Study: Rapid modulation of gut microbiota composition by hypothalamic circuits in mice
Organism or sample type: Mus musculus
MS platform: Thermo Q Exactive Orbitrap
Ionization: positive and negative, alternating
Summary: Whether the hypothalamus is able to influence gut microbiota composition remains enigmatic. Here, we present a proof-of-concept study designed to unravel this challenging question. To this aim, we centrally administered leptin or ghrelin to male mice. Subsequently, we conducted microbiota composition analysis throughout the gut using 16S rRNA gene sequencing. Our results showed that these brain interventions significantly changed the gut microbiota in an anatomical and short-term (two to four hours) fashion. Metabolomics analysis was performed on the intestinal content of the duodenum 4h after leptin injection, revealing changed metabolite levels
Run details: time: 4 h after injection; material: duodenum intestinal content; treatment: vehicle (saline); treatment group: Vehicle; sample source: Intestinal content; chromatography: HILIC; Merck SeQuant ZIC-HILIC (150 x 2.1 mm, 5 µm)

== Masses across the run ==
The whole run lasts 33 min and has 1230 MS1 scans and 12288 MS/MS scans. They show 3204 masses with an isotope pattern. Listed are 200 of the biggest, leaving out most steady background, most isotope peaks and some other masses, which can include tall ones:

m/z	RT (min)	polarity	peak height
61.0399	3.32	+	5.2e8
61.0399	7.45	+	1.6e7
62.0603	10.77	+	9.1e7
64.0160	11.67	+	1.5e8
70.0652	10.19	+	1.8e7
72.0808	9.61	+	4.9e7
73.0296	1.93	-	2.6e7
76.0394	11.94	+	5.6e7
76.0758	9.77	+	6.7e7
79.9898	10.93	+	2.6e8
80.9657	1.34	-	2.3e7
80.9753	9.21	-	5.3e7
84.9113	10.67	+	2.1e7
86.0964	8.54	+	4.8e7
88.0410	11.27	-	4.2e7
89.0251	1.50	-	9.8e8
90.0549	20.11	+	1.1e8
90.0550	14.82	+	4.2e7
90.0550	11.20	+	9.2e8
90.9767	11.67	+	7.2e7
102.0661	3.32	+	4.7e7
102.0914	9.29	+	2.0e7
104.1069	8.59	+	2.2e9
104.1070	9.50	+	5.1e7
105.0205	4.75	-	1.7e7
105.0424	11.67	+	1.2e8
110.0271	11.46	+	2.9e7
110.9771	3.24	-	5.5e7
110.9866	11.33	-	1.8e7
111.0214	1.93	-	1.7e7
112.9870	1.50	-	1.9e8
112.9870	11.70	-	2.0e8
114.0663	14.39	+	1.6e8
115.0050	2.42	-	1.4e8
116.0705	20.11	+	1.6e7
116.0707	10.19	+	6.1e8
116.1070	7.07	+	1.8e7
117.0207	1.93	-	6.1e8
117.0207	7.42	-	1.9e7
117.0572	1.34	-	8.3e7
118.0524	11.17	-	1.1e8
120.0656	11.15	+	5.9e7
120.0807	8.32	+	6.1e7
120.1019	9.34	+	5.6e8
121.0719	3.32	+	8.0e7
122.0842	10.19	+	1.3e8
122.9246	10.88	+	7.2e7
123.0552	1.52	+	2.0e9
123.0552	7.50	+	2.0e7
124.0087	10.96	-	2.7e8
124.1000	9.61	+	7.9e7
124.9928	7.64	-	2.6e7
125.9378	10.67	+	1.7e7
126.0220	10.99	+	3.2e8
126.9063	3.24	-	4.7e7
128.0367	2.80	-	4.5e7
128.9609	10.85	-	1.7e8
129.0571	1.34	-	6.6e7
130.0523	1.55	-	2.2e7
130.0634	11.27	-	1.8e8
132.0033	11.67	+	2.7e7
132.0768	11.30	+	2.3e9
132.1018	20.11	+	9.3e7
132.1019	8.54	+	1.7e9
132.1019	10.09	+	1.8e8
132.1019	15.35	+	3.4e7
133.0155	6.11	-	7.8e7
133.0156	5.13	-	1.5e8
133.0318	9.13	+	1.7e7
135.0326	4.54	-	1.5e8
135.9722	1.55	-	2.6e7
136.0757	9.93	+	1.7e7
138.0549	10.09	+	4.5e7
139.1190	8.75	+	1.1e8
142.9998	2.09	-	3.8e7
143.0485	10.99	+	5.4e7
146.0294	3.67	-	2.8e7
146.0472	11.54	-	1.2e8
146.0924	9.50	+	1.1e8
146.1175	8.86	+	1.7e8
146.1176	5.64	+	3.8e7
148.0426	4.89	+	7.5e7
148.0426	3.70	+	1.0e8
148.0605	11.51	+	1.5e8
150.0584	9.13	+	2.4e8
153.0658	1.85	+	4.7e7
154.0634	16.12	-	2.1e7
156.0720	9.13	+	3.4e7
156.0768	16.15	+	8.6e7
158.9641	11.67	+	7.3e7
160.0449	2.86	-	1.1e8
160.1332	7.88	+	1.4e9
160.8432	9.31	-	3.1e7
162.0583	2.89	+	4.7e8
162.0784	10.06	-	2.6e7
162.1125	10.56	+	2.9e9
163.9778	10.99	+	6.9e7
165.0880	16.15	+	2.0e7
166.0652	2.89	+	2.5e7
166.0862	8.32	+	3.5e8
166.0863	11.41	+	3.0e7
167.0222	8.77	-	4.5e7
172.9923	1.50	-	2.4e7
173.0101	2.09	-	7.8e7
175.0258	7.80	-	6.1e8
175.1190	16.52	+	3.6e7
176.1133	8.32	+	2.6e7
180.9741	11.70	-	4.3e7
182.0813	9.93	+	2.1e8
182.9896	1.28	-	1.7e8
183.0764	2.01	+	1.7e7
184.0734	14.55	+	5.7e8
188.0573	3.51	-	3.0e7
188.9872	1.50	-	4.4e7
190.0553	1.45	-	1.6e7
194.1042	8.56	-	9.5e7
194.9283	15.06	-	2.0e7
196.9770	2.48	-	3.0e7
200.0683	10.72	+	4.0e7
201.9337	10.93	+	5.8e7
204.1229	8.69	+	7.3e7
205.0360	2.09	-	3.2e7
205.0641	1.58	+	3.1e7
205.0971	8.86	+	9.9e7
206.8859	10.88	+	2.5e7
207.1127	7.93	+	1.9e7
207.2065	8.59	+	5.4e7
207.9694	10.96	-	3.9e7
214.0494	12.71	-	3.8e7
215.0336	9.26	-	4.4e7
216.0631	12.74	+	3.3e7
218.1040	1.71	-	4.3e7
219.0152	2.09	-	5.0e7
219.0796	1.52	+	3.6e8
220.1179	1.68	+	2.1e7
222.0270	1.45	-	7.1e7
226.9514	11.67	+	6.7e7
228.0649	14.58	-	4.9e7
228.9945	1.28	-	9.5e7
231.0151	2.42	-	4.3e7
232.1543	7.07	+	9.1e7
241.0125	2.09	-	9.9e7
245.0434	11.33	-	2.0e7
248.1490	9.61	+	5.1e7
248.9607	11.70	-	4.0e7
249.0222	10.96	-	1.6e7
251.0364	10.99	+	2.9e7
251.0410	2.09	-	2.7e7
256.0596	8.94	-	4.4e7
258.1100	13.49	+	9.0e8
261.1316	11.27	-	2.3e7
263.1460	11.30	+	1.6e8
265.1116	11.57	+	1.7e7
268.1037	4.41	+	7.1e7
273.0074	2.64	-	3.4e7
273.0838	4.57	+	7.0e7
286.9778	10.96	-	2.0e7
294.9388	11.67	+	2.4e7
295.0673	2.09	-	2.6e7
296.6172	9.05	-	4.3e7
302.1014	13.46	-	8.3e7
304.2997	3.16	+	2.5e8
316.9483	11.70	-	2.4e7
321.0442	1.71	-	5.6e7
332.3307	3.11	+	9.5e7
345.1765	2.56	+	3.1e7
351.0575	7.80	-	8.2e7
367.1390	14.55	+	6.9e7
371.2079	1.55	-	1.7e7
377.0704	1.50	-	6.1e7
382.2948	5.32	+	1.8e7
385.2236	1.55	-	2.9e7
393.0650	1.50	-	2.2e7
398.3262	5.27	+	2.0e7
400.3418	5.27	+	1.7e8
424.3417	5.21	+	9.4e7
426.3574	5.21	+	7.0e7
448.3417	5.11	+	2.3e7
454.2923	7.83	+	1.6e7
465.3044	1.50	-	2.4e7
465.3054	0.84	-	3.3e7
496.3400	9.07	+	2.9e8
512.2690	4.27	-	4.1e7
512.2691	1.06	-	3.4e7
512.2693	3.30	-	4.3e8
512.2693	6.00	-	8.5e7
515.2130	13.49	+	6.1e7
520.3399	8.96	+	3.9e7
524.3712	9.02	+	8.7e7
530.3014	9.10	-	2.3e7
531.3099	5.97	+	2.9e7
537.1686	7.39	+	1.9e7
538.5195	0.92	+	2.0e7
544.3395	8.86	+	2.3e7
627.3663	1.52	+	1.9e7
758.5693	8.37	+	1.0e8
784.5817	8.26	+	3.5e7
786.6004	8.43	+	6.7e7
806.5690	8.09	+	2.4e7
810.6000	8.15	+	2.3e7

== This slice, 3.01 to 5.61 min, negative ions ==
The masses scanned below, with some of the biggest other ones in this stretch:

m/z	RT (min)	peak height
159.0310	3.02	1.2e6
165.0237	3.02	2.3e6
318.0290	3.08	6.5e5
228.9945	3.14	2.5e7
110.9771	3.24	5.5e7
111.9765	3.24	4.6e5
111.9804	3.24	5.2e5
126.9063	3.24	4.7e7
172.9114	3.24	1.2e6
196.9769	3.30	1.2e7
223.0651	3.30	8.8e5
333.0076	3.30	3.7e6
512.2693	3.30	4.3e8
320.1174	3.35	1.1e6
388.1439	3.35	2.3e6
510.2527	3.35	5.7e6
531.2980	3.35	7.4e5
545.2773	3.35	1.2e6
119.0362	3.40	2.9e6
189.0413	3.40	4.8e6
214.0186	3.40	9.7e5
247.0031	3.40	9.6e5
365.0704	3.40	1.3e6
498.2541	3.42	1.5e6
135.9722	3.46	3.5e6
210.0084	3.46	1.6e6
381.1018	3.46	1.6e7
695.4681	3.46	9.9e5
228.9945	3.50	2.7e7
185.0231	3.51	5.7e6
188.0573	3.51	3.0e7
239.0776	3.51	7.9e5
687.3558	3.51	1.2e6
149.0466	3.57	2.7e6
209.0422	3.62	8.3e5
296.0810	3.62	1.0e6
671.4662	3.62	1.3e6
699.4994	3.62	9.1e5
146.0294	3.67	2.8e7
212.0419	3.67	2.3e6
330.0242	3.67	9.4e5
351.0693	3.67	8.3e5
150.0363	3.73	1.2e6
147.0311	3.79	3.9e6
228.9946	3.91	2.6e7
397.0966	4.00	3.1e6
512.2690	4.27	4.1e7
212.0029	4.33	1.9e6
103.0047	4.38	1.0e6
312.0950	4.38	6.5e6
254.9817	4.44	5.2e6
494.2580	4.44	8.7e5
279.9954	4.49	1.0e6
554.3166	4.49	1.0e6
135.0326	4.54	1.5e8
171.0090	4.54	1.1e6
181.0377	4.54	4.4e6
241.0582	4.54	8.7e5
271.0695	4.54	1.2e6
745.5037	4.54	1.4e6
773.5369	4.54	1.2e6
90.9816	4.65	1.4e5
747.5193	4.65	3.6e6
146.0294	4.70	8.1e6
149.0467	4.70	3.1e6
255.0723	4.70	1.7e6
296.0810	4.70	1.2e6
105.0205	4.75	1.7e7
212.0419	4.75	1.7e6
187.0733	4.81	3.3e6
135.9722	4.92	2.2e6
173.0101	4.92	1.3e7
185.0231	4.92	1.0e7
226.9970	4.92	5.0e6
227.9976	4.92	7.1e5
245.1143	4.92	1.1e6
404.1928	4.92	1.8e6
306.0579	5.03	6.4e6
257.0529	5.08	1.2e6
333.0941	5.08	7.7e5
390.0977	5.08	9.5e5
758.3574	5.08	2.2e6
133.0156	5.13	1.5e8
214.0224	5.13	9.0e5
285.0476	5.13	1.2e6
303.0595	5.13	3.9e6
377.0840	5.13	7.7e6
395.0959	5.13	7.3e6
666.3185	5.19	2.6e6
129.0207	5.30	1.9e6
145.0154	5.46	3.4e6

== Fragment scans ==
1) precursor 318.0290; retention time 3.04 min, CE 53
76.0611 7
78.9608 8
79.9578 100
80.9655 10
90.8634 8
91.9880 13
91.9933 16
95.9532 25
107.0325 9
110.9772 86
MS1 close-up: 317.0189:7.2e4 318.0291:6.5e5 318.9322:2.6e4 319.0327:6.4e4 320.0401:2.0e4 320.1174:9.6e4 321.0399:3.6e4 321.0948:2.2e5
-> Likely inorganic or metal-containing ion. (p = 0.80)

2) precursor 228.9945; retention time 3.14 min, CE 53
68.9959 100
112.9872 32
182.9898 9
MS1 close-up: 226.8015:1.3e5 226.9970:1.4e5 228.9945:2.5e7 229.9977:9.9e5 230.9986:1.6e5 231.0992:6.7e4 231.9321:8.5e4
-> Composition C4H3F6O4-; not identified further. (p = 0.99).
Peak formulas, by exact mass:
  68.9959: CF3-
  182.9898: C3HF6O2-

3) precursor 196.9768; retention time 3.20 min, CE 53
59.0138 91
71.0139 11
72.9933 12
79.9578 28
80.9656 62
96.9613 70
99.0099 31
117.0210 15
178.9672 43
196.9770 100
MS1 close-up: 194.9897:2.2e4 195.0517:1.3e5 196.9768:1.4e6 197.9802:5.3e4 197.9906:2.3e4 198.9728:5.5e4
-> Mass differences fit H2O to 178.9672, SO3 to 117.0210. Fragments with one fitting formula: 72.9933 C2HO3-, 71.0139 C3H3O2-, 59.0138 C2H3O2-. Formula: undetermined. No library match.

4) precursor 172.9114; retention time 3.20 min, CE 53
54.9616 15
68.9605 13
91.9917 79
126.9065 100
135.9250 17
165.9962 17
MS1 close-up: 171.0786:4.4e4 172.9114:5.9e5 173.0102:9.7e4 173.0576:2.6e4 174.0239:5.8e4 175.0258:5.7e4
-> Likely inorganic or metal-containing ion. (p = 0.65)

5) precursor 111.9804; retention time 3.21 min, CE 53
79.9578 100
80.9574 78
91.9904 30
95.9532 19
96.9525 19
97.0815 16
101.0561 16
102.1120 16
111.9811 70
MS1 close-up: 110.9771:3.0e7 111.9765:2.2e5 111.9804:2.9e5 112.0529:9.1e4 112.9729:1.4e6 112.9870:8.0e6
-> Likely inorganic or metal-containing ion. (p = 0.80) The spectrum may be mixed.

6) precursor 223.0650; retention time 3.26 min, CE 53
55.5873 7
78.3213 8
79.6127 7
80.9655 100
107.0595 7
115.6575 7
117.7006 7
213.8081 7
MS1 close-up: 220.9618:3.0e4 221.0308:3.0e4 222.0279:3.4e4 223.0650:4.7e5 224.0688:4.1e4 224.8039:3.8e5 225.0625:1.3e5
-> Ion C8H15O5S-, likely [M-H]- of C8H16O5S; structure open. This scan alone may not settle the call. (p = 0.76).
Peak formulas, by exact mass:
  80.9655: HO3S-

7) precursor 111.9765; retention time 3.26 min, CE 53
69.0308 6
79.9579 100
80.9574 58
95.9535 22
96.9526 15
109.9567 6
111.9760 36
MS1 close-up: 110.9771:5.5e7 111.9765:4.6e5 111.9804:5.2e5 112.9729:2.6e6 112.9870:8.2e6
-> Likely inorganic or metal-containing ion. (p = 0.80) The spectrum may be mixed.

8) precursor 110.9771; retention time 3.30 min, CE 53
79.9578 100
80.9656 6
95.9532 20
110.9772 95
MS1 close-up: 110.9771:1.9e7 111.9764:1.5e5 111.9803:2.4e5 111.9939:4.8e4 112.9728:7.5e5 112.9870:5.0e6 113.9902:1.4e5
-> Likely inorganic or metal-containing ion. (p = 0.80)

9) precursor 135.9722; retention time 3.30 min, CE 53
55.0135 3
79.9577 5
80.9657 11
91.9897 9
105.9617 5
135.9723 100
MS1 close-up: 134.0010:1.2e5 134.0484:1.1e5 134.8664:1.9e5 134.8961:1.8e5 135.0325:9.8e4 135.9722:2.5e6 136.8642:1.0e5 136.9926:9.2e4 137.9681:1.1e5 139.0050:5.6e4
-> Likely inorganic or metal-containing ion. This scan alone may not settle the call. (p = 0.78)

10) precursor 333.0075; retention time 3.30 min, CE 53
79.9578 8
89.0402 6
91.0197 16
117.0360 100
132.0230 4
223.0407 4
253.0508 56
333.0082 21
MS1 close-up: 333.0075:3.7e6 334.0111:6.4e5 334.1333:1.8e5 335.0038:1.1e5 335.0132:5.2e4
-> Ion C15H9O7S-, likely [M-H]- of C15H10O7S; structure open.

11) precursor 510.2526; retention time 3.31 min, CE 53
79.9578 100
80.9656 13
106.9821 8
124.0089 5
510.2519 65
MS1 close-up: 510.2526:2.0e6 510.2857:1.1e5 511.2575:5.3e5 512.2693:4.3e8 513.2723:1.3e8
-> Ion formula probably C26H40NO7S-. (p = 0.68). Likely class: Steroids and steroid derivatives.
Peak formulas, by exact mass:
  80.9656: HO3S-
  510.2519: C26H40NO7S- precursor

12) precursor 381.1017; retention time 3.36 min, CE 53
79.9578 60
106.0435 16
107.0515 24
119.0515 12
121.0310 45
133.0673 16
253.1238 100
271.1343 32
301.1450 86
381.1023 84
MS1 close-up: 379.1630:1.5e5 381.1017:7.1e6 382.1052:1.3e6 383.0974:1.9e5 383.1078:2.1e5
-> Tentatively Enterodiol sulfate, O=S(=O)(O)Oc1cccc(CC(CO)C(CO)Cc2cccc(O)c2)c1 (C18H22O7S, [M-H]-). (p = 0.54). Likely class: Dibenzylbutane lignans.
Candidates for C18H22O7S [M-H]-, with the chance of each:
  0.54 Enterodiol sulfate, O=S(=O)(O)Oc1cccc(CC(CO)C(CO)Cc2cccc(O)c2)c1
  0.46 other
Peak formulas, by exact mass:
  253.1238: C17H17O2-
  271.1343: C17H19O3-
  301.1450: C18H21O4-
  381.1023: C18H21O7S- precursor

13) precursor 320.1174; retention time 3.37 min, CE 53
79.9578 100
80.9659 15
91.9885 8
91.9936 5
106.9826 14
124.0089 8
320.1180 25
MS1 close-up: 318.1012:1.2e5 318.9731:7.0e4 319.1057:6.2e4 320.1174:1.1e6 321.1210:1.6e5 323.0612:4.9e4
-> Formula candidates: C13H22NO6S-, score 0.18. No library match.

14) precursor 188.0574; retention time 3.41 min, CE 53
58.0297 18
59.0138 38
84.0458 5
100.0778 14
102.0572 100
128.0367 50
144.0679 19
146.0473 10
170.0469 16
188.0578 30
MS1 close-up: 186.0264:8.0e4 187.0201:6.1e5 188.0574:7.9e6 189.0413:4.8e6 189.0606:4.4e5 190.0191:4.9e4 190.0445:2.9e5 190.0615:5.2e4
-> Mass differences fit CO2 to 144.0679, C2H4O2 to 128.0367, C3H2O3 to 102.0572, C5H7NO3 to 59.0138. Fragments with one fitting formula: 146.0473 C6H4N5-, 59.0138 C2H3O2-, 58.0297 C2H4NO-. Formula: undetermined. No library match.

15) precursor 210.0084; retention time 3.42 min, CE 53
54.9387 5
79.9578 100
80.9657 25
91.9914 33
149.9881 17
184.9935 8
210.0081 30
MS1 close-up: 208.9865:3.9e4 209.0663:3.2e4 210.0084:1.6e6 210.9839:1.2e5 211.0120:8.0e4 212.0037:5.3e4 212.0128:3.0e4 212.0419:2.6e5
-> Likely inorganic or metal-containing ion. This scan alone may not settle the call. (p = 0.78)

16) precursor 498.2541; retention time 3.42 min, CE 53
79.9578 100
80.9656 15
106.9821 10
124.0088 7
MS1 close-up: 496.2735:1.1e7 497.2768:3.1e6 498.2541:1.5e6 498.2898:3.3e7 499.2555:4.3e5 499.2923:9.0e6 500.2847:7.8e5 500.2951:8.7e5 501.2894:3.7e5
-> Ion C25H40NO7S-, likely [M-H]- of C25H41NO7S; structure open. (p = 0.72) The spectrum may be mixed.
Candidates for C25H41NO7S [M-H]-, with the chance of each:
  0.12 CC(CC(=O)NCCS(=O)(=O)O)C1CCC2C3C(=O)CC4CC(O)CCC4(C)C3CC(O)C12C (in silico)
  0.88 other
Peak formulas, by exact mass:
  80.9656: HO3S-

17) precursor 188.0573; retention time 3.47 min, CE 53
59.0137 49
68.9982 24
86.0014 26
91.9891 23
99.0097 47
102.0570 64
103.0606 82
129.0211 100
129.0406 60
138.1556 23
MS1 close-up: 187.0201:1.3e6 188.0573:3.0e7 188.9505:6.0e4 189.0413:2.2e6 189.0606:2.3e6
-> Mass differences fit C3H2O3 to 102.0570, C5H7NO3 to 59.0137. Fragments with one fitting formula: 59.0137 C2H3O2-. Formula: undetermined. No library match.

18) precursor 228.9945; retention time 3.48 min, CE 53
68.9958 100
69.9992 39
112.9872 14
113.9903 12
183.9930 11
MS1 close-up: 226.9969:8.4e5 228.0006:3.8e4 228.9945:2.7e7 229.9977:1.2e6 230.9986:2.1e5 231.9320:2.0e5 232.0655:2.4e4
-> Composition C4H3F6O4-; not identified further. This scan alone may not settle the call. (p = 0.97).
Peak formulas, by exact mass:
  68.9958: CF3-

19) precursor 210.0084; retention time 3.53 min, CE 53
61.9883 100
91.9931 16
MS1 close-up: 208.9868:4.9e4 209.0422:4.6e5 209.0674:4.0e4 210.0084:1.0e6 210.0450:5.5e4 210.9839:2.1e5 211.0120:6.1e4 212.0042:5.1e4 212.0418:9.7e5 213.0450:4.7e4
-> Likely inorganic or metal-containing ion. This scan alone may not settle the call. (p = 0.77)

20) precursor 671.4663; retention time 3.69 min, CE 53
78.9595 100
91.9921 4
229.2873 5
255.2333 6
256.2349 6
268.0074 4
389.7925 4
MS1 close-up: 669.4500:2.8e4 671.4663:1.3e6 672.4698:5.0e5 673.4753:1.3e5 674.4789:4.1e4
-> Ion C37H68O8P-, likely [M-H]- of C37H69O8P; structure open. (p = 0.86). Likely class: Glycerophospholipids.
Peak formulas, by exact mass:
  78.9595: O3P-
  255.2333: C16H31O2-

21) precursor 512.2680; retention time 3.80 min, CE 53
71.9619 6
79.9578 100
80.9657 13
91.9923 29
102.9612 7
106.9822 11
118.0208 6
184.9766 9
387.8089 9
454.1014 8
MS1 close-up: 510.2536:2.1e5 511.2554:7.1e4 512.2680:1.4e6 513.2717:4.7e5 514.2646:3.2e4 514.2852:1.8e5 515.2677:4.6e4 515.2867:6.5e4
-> Ion C26H42NO7S-, likely [M-H]- of C26H43NO7S; structure open. This scan alone may not settle the call. (p = 0.85).
Candidates for C26H43NO7S [M-H]-, with the chance of each:
  0.12 CC(C=CC(=O)NCCS(=O)(=O)O)C1CCC2C3C(O)C(O)C4CC(O)CCC4(C)C3CCC12C
  0.03 CC(CCC(=O)NCCS(=O)(=O)O)C1CCC2C3C(O)C=C4CC(O)CCC4(C)C3CC(O)C12C (in silico)
  0.85 other
Peak formulas, by exact mass:
  80.9657: HO3S-
  184.9766: C3H5O7S-

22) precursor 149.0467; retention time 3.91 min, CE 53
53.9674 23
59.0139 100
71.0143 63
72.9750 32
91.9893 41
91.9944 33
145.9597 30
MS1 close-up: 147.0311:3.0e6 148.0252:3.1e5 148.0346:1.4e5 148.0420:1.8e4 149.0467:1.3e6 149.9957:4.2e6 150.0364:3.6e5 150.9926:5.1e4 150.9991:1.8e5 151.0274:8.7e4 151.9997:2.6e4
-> Ion formula probably C5H9O5-. (p = 0.81).
Peak formulas, by exact mass:
  59.0139: C2H3O2-
  71.0143: C3H3O2-

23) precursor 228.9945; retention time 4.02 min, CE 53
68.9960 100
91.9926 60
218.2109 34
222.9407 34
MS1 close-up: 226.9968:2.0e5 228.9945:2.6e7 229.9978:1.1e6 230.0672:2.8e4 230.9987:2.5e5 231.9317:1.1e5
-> Composition C4H3F6O4-; not identified further. This scan alone may not settle the call. (p = 0.97).
Peak formulas, by exact mass:
  68.9960: CF3-

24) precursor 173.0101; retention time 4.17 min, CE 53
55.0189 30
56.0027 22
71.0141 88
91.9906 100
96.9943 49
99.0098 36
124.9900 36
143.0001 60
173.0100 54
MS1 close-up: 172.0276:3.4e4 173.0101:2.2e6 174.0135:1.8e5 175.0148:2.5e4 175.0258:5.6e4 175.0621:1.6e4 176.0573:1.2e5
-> Tentatively Dehydroascorbic acid, O=C1OC(C(O)CO)C(=O)C1=O or a related isomer (C6H6O6, [M-H]-). (p = 0.52).
Candidates for C6H6O6 [M-H]-, with the chance of each:
  0.23 Dehydroascorbic acid, O=C1OC(C(O)CO)C(=O)C1=O
  0.77 other
Peak formulas, by exact mass:
  55.0189: C3H3O-
  71.0141: C3H3O2-
  99.0098: C4H3O3-
  173.0100: C6H5O6- precursor

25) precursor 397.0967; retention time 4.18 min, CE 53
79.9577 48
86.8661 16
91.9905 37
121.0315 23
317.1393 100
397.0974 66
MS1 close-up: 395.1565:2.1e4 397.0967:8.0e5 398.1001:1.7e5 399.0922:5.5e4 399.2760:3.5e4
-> Mass differences fit SO3 to 317.1393. Formula candidates: C18H21O8S-, score 0.15. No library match.

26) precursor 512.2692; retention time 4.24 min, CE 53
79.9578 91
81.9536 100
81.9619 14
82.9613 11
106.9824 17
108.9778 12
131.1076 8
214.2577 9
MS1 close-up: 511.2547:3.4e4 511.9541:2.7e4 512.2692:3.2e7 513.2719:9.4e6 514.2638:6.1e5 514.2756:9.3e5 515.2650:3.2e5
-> Ion C26H42NO7S-, likely [M-H]- of C26H43NO7S; structure open. Some main peaks are unassigned, so the spectrum may be mixed.

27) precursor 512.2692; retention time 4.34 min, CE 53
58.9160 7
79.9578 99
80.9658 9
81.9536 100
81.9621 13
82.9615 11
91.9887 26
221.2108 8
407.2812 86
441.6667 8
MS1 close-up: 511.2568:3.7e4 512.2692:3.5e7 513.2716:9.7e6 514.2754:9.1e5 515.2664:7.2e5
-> Ion C26H42NO7S-, likely [M-H]- of C26H43NO7S; structure open. This scan alone may not settle the call. (p = 0.85).
Candidates for C26H43NO7S [M-H]-, with the chance of each:
  0.12 CC(C=CC(=O)NCCS(=O)(=O)O)C1CCC2C3C(O)C(O)C4CC(O)CCC4(C)C3CCC12C
  0.03 CC(CCC(=O)NCCS(=O)(=O)O)C1CCC2C3C(O)C=C4CC(O)CCC4(C)C3CC(O)C12C (in silico)
  0.85 other
Peak formulas, by exact mass:
  80.9658: HO3S-
  407.2812: C24H39O5-

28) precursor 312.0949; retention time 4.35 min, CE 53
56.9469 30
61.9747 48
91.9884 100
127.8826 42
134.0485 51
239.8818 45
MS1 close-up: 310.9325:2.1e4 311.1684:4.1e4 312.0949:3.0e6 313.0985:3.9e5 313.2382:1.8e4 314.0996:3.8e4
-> Composition C11H14N5O6-; not identified further. This scan alone may not settle the call. Some main peaks are unassigned, so the spectrum may be mixed.

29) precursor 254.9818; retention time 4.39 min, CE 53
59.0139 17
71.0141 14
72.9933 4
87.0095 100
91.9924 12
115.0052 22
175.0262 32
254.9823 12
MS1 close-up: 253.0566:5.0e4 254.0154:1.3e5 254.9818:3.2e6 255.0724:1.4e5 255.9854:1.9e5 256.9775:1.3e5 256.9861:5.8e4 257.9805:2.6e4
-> Ion C6H7O9S-, likely [M-H]- of C6H8O9S; structure open. (p = 0.97).
Candidates for C6H8O9S [M-H]-, with the chance of each:
  0.43 ascorbic acid 2-sulfate, O=C1OC(C(O)CO)C(O)=C1OS(=O)(=O)O
  0.20 Ascorbic acid 3-sulfate, O=C1OC(C(O)CO)C(OS(=O)(=O)O)=C1O
  0.37 other
Peak formulas, by exact mass:
  59.0139: C2H3O2-
  71.0141: C3H3O2-
  72.9933: C2HO3-
  87.0095: C3H3O3-
  254.9823: C6H7O9S- precursor

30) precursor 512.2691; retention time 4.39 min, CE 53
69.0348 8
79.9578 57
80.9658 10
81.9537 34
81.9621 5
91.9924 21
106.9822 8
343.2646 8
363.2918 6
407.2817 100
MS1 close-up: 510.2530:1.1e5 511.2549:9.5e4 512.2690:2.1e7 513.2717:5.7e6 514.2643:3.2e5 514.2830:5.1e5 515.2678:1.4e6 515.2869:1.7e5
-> Ion formula probably C26H42NO7S-. (p = 0.60). Likely class: Steroids and steroid derivatives.
Candidates for C26H43NO7S [M-H]-, with the chance of each:
  0.13 CC(CCC(=O)O)C1CCC2C3C(O)CC4CC(OC(=O)NS(C)=O)CCC4(C)C3CC(O)C12C (in silico)
  0.87 other
Peak formulas, by exact mass:
  69.0348: C4H5O-
  80.9658: HO3S-
  343.2646: C23H35O2-
  363.2918: C23H39O3-
  407.2817: C24H39O5-

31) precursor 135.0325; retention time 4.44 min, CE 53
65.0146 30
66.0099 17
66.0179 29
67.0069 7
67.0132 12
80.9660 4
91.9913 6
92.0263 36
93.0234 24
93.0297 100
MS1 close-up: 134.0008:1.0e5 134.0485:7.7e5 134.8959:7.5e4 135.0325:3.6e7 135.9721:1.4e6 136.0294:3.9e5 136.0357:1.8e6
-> Ion formula probably C5H3N4O-. Some main peaks are unassigned, so the spectrum may be mixed.

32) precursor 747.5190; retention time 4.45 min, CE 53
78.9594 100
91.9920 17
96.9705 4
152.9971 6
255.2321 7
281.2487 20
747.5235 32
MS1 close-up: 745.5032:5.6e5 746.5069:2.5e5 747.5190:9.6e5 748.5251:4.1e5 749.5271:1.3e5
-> [M-H]- of PG 16:0_18:1, C40H77O10P (rule-based lipid annotation).
Peak formulas, by exact mass:
  78.9594: O3P-
  96.9705: H2O4P-
  281.2487: C18H33O2-
  747.5235: C40H76O10P- precursor

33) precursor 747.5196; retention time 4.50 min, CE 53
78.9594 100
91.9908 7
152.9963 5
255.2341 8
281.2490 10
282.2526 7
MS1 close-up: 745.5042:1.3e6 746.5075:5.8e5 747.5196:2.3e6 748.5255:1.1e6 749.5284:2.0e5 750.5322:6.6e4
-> Likely the lipid PA 36:1 (C39H75O8P, [M+HCOO]-). This scan alone may not settle the call. (p = 0.75).
Peak formulas, by exact mass:
  78.9594: O3P-
  152.9963: C3H6O5P-
  255.2341: C16H31O2-
  281.2490: C18H33O2-

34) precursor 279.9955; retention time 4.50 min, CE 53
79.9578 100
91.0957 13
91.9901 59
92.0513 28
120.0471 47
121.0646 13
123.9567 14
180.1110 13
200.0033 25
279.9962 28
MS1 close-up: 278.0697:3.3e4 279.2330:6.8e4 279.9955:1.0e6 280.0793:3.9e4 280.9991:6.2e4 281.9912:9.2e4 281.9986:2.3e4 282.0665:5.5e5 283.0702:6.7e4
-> Ion formula probably C8H10NO6S2-. (p = 0.84).
Peak formulas, by exact mass:
  92.0513: C6H6N-
  200.0033: C7H6NO4S-
  279.9962: C8H10NO6S2- precursor

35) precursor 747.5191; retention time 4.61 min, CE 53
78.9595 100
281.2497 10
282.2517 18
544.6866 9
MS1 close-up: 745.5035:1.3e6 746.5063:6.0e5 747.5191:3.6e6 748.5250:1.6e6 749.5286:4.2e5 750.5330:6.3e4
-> Likely the lipid PA 36:1 (C39H75O8P, [M+HCOO]-). This scan alone may not settle the call. (p = 0.75).
Peak formulas, by exact mass:
  78.9595: O3P-
  281.2497: C18H33O2-

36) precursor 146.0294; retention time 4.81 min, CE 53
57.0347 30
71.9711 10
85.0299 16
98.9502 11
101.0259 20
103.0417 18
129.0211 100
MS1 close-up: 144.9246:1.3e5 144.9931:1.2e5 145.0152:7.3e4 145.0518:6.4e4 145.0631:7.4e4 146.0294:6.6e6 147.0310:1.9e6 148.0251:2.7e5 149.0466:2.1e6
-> Fragments with one fitting formula: 85.0299 C4H5O2-, 57.0347 C3H5O-. Formula: undetermined. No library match.

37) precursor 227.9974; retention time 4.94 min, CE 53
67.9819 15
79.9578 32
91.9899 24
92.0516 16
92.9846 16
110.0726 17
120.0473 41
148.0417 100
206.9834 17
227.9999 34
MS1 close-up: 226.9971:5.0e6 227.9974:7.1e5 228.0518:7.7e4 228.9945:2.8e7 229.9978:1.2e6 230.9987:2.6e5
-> Mass differences fit SO3 to 148.0417. Formula: undetermined. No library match.

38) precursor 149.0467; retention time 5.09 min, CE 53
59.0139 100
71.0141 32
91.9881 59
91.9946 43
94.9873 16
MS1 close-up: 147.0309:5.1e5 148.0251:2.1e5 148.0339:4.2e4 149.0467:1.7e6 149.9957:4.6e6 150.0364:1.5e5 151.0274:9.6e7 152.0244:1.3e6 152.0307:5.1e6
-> Ion formula probably C5H9O5-. (p = 0.81).
Peak formulas, by exact mass:
  59.0139: C2H3O2-
  71.0141: C3H3O2-

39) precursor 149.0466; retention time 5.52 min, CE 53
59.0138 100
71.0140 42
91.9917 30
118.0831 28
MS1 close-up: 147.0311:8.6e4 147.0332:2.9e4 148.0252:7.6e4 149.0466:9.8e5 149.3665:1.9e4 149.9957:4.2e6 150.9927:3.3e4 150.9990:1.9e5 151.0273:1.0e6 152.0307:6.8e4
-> Ion formula probably C5H9O5-. (p = 0.70).
Peak formulas, by exact mass:
  59.0138: C2H3O2-
  71.0140: C3H3O2-

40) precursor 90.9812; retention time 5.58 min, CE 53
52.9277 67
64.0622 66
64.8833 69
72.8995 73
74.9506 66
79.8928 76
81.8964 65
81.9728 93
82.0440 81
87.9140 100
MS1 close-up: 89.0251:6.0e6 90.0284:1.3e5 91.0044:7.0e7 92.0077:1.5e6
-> Likely inorganic or metal-containing ion. (p = 0.65) The spectrum may be mixed.

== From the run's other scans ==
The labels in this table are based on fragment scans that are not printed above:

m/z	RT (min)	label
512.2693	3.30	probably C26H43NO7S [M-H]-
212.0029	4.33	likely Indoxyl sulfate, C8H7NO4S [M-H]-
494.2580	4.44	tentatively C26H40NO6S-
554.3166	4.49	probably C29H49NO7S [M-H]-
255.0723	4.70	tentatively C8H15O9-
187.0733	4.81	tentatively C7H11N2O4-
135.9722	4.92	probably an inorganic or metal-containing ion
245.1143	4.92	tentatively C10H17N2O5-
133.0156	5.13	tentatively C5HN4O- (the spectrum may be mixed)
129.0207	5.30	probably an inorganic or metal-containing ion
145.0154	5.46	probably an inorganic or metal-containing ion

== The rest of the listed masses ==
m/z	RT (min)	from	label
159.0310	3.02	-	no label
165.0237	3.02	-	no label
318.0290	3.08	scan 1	probably an inorganic or metal-containing ion
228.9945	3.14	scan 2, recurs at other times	C4H3F6O4- (perhaps background, or a peak's tail)
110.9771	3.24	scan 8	probably an inorganic or metal-containing ion
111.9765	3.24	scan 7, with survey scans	probably an isotope peak of 110.9771
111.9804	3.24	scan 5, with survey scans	probably an isotope peak of 110.9771
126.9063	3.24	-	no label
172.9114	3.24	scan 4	probably an inorganic or metal-containing ion
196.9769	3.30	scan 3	no label
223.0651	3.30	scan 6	probably C8H16O5S [M-H]-
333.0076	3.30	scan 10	probably C15H10O7S [M-H]-
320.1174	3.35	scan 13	no label
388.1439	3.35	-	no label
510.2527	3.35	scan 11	tentatively C26H40NO7S-
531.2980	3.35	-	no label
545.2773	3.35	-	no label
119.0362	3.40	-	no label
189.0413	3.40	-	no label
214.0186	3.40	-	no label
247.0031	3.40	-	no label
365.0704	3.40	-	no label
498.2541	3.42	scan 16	probably C25H41NO7S [M-H]- (the spectrum may be mixed)
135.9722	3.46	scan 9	probably an inorganic or metal-containing ion
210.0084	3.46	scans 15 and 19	probably an inorganic or metal-containing ion
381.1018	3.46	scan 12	tentatively Enterodiol sulfate, C18H22O7S [M-H]-
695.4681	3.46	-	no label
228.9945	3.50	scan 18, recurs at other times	probably C4H3F6O4- (perhaps background, or a peak's tail)
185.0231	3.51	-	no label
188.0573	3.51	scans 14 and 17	no label
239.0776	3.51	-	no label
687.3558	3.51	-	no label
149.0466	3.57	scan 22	tentatively C5H9O5-
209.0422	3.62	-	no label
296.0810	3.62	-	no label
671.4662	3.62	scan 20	probably C37H69O8P [M-H]-
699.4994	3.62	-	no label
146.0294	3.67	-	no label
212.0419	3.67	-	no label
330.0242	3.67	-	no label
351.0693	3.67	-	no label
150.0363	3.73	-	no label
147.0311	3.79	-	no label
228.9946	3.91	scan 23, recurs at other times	probably C4H3F6O4- (perhaps background, or a peak's tail)
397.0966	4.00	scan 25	no label
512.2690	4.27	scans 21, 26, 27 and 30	probably C26H43NO7S [M-H]-
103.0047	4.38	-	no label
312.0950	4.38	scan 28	probably C11H14N5O6- (the spectrum may be mixed)
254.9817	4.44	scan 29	probably C6H8O9S [M-H]-
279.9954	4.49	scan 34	tentatively C8H10NO6S2-
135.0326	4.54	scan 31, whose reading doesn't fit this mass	no label
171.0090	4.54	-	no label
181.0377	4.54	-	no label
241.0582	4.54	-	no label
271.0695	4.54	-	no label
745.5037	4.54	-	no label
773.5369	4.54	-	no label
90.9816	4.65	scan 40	probably an inorganic or metal-containing ion
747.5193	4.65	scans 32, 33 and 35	PG 16:0_18:1 or its isomer BMP, C40H77O10P [M-H]-
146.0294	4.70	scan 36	no label
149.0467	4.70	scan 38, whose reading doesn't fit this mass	no label
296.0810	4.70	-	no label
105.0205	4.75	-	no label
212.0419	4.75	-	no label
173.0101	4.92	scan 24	tentatively Dehydroascorbic acid or an isomer, C6H6O6 [M-H]-
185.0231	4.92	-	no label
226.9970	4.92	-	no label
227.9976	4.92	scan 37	no label
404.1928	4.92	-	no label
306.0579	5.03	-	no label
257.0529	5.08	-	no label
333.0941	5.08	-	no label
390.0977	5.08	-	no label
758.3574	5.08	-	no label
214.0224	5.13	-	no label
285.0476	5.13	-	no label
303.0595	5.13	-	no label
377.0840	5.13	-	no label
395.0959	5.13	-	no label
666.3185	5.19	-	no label